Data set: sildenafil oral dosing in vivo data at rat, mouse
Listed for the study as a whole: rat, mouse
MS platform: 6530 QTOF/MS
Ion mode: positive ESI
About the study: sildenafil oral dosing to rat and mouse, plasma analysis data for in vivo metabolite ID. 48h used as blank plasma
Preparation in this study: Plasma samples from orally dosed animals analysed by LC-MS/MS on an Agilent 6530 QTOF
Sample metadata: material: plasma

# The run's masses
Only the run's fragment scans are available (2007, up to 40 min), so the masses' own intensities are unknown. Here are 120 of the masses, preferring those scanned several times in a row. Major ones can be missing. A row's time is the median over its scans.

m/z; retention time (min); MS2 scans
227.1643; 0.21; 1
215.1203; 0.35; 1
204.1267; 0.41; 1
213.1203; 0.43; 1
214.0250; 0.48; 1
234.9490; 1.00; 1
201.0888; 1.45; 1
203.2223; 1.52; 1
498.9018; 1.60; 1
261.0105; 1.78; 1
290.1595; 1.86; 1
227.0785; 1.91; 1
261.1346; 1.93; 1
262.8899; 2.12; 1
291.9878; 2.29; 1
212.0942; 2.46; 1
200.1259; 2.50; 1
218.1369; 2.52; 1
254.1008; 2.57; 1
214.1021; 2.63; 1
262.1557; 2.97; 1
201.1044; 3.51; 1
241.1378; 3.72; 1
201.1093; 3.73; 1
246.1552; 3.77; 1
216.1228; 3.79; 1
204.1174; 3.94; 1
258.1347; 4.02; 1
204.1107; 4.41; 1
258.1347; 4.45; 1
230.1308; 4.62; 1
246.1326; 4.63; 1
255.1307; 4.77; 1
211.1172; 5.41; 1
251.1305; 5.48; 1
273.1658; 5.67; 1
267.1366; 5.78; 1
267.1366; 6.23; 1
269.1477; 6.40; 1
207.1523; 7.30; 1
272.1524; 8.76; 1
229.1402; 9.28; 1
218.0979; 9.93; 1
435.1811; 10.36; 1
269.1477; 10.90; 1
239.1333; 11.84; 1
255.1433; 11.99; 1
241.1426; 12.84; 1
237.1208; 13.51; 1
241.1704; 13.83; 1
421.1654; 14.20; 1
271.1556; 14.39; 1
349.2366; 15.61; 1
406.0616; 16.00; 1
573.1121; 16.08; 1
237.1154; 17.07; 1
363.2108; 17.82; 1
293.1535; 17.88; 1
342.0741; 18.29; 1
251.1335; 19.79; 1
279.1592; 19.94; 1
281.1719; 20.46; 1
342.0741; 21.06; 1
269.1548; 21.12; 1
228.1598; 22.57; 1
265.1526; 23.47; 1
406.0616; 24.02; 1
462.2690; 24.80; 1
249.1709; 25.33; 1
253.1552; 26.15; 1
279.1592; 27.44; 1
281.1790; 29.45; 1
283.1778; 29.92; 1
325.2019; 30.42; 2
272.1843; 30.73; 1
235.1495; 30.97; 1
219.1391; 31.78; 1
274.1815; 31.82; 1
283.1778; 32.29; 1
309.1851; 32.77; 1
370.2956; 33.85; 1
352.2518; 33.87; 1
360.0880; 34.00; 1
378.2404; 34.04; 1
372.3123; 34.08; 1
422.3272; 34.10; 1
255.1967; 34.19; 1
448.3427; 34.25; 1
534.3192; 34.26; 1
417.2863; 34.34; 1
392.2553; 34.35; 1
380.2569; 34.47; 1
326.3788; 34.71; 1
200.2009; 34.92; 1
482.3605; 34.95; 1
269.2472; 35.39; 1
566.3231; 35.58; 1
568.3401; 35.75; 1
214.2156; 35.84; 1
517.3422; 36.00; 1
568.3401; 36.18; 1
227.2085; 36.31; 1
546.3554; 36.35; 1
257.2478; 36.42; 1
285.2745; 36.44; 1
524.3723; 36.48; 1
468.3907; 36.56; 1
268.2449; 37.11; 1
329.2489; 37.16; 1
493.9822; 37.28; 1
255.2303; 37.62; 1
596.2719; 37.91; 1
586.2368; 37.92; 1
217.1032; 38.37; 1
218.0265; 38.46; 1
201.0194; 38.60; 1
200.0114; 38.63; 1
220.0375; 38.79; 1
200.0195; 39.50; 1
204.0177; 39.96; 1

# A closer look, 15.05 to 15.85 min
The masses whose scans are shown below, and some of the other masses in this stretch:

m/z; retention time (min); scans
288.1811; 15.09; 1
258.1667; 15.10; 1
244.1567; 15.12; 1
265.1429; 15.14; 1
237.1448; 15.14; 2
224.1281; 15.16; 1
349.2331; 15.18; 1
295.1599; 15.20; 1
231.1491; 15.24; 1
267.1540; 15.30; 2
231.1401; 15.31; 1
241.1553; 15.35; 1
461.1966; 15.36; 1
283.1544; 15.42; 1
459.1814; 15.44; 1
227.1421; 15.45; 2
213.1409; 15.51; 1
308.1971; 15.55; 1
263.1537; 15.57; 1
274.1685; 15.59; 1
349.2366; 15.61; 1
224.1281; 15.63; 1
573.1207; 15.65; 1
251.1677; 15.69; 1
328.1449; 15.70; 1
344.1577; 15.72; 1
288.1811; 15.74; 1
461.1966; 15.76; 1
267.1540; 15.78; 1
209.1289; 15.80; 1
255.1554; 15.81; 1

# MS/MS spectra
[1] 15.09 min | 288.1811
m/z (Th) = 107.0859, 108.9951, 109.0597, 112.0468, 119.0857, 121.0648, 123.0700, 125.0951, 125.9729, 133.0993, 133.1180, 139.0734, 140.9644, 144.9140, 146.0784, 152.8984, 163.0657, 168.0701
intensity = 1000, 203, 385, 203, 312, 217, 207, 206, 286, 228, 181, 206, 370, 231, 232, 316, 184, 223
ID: Best ion formula, uncertain: C14H26NO5+. Some main peaks are unassigned, so the spectrum may be mixed.

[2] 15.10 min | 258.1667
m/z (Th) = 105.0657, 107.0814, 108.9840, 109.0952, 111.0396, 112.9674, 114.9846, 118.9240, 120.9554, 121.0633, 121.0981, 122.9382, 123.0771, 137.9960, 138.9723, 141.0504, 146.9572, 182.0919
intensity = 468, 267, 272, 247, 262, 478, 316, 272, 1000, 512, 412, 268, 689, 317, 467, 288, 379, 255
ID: Small ions: 107.0814 C3H11N2O2+. Formula: undetermined. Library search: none.

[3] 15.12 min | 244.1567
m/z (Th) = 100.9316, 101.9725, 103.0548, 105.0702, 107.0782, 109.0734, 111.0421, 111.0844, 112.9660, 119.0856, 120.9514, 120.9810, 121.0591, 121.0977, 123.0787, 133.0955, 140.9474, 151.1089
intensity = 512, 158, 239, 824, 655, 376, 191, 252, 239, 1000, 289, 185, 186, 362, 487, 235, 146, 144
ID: Formula: undetermined. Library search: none.

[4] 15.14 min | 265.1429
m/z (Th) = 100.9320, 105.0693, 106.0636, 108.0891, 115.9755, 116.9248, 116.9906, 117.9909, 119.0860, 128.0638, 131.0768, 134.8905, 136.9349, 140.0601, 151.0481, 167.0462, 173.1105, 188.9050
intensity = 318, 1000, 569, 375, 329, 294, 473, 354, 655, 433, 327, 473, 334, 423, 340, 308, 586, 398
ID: Best ion formula, uncertain: C15H21O4+. Some main peaks are unassigned, so the spectrum may be mixed.

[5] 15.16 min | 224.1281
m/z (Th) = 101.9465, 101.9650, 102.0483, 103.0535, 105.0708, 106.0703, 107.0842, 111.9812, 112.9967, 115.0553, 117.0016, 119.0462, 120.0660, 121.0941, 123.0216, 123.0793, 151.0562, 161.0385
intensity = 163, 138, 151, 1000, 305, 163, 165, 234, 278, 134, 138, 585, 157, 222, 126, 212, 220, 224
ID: Best ion formula, uncertain: C12H18NO3+. Some main peaks are unassigned, so the spectrum may be mixed.

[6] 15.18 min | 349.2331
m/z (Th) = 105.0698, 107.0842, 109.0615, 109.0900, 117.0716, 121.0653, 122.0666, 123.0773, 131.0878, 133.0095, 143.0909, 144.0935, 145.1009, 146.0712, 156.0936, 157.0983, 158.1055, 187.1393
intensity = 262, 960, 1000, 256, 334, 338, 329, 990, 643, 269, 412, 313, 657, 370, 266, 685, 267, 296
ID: Small ions: 146.0712 C8H8N3+, 145.1009 C11H13+, 121.0653 C8H9O+, 105.0698 C8H9+. Formula: undetermined. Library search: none.

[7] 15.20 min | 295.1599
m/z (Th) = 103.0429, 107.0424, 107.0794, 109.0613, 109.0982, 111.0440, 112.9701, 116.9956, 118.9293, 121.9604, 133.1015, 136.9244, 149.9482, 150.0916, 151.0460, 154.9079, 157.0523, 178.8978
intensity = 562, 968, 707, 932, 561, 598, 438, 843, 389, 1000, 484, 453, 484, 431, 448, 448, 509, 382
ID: Small ions: 150.0916 C9H12NO+. Formula: undetermined. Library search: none.

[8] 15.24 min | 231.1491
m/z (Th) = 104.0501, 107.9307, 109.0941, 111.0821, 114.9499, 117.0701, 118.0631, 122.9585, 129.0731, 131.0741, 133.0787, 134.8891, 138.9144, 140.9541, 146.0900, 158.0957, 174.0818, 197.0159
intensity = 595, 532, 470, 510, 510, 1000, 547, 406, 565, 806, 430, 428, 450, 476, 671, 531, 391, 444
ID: Best ion formula, uncertain: C14H19N2O+. Some main peaks are unassigned, so the spectrum may be mixed.

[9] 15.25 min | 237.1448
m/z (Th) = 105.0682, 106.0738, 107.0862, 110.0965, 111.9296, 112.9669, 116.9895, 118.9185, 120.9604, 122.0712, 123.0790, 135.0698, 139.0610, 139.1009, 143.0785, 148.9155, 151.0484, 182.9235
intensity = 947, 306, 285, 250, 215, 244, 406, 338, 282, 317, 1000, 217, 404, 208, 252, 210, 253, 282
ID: Small ions: 122.0712 C6H8N3+. Formula: undetermined. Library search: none.

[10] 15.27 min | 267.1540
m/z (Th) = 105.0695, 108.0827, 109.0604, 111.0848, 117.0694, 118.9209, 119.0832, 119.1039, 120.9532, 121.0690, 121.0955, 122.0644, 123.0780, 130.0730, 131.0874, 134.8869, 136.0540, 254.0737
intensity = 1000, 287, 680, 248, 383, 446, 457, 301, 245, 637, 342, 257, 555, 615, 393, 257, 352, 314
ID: Mass differences fit C6H10O4 to 121.0955. Small ions: 117.0694 C9H9+, 105.0695 C8H9+. Formula: undetermined. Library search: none.

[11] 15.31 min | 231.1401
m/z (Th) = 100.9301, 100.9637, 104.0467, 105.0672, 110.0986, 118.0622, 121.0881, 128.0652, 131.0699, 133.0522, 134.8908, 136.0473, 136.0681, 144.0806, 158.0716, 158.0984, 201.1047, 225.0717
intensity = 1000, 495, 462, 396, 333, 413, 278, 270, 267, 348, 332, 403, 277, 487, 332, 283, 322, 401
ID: Formula: undetermined. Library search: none.

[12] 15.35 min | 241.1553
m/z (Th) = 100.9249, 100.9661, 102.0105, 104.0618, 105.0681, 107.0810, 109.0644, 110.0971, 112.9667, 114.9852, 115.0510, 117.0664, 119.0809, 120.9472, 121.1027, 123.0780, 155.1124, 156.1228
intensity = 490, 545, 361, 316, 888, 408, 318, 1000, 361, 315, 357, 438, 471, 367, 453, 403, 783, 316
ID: Best ion formula, uncertain: C12H21N2O3+. This scan alone may not settle the call. Some main peaks are unassigned, so the spectrum may be mixed.

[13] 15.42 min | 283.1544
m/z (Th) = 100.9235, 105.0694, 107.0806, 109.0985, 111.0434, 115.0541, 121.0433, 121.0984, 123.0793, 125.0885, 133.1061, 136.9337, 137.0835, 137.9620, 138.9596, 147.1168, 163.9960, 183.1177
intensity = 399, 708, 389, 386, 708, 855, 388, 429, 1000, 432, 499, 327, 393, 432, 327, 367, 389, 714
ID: Ion C15H23O5+, likely [M+H]+ of C15H22O5; structure open. Some main peaks are unassigned, so the spectrum may be mixed.

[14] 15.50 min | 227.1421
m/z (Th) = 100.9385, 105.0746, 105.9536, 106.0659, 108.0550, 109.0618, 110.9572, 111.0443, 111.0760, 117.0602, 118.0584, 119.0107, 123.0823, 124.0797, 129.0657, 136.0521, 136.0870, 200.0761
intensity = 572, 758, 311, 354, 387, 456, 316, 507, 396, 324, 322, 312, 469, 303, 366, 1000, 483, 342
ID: Formula: undetermined. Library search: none.

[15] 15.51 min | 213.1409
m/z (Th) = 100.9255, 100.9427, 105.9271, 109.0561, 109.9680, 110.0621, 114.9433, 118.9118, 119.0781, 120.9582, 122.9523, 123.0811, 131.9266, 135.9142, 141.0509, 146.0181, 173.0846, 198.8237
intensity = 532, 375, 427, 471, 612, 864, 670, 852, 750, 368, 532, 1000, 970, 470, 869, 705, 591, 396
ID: Formula: undetermined. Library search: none.

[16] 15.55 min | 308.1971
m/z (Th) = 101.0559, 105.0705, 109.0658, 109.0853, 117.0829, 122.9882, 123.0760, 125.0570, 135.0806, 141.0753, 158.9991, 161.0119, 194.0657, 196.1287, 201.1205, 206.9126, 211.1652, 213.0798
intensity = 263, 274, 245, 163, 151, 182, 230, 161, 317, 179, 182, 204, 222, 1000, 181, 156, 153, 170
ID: Small ions: 135.0806 C9H11O+, 105.0705 C8H9+. Formula: undetermined. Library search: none.

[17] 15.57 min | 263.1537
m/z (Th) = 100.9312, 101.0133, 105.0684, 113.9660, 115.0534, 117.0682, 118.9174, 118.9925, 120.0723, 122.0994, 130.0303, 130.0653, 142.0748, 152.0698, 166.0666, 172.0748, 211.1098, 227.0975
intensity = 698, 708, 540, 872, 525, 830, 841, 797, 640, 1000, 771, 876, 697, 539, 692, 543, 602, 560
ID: Small ions: 130.0653 C9H8N+. Often a marker: 130.0653 (indole methylene); isomers are possible. Formula: undetermined. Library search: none.

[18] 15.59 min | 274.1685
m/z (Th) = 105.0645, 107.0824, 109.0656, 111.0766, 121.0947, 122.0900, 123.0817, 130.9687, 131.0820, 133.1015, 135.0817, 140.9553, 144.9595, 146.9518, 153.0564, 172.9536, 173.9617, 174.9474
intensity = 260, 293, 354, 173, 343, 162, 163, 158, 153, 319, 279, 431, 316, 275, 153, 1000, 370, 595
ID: Small ions: 109.0656 C7H9O+. Formula: undetermined. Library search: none.

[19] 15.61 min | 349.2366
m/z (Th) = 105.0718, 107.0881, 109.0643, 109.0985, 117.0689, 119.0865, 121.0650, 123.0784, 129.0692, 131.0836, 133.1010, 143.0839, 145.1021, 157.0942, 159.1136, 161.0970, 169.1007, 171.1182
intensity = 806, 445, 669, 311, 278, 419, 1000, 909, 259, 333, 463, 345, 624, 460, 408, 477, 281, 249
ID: Ion C21H33O4+, likely [M+H]+ of C21H32O4; structure open. Some main peaks are unassigned, so the spectrum may be mixed.

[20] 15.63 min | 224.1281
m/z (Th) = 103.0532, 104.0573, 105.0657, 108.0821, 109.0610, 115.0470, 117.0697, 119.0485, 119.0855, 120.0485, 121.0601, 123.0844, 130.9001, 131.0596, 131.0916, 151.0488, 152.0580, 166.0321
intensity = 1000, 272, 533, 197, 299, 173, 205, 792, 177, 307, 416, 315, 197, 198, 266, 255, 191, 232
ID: Best ion formula, uncertain: C12H18NO3+. Some main peaks are unassigned, so the spectrum may be mixed.

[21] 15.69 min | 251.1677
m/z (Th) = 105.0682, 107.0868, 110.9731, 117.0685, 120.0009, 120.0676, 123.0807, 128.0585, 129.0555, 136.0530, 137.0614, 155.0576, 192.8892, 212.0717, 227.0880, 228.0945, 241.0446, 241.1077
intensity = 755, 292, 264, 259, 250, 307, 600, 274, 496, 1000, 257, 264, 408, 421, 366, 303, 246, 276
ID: Formula: undetermined. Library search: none.

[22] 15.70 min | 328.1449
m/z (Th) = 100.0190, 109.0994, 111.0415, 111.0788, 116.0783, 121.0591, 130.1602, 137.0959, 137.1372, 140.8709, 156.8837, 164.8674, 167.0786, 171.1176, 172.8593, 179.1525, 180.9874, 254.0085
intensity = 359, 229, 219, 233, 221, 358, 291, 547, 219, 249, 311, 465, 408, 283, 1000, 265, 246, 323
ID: Small ions: 171.1176 C13H15+. Formula: undetermined. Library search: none.

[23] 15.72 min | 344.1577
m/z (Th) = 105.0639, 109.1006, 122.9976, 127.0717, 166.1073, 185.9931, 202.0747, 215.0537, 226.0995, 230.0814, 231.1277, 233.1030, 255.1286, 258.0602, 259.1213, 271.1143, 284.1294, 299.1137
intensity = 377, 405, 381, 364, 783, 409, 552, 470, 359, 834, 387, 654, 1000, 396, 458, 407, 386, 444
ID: Small ions: 109.1006 C8H13+. Formula: undetermined. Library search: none.

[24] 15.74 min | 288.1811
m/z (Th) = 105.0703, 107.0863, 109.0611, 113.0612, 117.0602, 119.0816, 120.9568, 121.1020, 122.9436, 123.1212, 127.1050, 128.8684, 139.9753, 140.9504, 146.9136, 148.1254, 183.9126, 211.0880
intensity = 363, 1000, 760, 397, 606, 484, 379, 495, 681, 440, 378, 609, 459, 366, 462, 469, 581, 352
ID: Best ion formula, uncertain: C14H26NO5+. Some main peaks are unassigned, so the spectrum may be mixed.

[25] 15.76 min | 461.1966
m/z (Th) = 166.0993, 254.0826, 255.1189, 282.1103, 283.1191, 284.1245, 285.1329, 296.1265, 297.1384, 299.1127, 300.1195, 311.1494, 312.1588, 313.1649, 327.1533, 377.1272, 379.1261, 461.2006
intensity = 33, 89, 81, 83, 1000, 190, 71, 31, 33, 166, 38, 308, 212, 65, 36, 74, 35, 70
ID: Formula C21H28N6O4S ([M+H]+), rings plus double bonds: 11. No structure assigned.
Annotated peaks:
  254.0826 C15H12NO3+
  255.1189 C9H15N6O3+
  285.1329 C7H21N6O4S+ (C14H8 lost)
  299.1127 C15H15N4O3+ (C6H14N2OS lost)
  377.1272 C17H21N4O4S+ (C4H8N2 lost)
  461.2006 C21H29N6O4S+ (precursor)

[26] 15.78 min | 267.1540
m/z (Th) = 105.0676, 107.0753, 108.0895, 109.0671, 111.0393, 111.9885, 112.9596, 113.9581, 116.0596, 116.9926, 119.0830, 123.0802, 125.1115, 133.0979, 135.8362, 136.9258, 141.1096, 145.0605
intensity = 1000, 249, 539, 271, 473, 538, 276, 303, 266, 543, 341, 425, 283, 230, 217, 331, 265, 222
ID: Formula: undetermined. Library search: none.

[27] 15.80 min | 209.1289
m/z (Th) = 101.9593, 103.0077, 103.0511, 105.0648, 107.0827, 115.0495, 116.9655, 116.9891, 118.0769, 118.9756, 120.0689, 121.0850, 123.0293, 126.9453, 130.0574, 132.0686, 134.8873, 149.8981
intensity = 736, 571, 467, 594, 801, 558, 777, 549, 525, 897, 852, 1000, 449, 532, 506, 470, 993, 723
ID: Small ions: 115.0495 C4H7N2O2+. Formula: undetermined. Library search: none.

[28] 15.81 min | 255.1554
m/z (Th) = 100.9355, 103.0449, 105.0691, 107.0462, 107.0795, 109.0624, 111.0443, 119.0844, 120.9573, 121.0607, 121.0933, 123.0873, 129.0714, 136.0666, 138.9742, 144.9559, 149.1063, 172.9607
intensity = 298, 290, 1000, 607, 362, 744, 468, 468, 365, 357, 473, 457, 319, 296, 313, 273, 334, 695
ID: Formula: undetermined. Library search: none.

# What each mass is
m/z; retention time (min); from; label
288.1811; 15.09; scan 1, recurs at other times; tentatively C14H26NO5+ (the spectrum may be mixed) (perhaps background, or a peak's tail)
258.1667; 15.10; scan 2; no label
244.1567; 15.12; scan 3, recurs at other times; no label (perhaps background, or a peak's tail)
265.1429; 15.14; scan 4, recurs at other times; tentatively C15H21O4+ (the spectrum may be mixed) (perhaps background, or a peak's tail)
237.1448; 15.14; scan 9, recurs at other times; no label (perhaps background, or a peak's tail)
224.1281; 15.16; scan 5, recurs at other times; tentatively C12H18NO3+ (the spectrum may be mixed) (perhaps background, or a peak's tail)
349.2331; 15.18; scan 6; no label
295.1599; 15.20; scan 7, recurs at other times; no label (perhaps background, or a peak's tail)
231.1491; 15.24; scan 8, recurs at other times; tentatively C14H19N2O+ (the spectrum may be mixed) (perhaps background, or a peak's tail)
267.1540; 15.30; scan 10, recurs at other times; no label (perhaps background, or a peak's tail)
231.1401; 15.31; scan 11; no label
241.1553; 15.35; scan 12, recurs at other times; tentatively C12H21N2O3+ (the spectrum may be mixed) (perhaps background, or a peak's tail)
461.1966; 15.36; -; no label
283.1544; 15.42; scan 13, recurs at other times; probably C15H22O5 [M+H]+ (the spectrum may be mixed) (perhaps background, or a peak's tail)
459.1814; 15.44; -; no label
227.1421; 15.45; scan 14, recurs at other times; no label (perhaps background, or a peak's tail)
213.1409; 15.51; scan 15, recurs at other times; no label (perhaps background, or a peak's tail)
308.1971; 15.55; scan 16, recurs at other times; no label (perhaps background, or a peak's tail)
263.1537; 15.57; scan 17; no label
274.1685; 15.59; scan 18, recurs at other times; no label (perhaps background, or a peak's tail)
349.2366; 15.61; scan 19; probably C21H32O4 [M+H]+ (the spectrum may be mixed)
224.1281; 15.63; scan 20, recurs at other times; tentatively C12H18NO3+ (the spectrum may be mixed) (perhaps background, or a peak's tail)
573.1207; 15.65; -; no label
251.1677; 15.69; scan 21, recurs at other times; no label (perhaps background, or a peak's tail)
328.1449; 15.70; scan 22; no label
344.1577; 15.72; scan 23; no label
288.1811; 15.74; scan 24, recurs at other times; tentatively C14H26NO5+ (the spectrum may be mixed) (perhaps background, or a peak's tail)
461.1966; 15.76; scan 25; probably C21H28N6O4S [M+H]+
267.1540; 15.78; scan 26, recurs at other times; no label (perhaps background, or a peak's tail)
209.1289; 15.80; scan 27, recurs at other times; no label (perhaps background, or a peak's tail)
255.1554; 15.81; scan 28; no label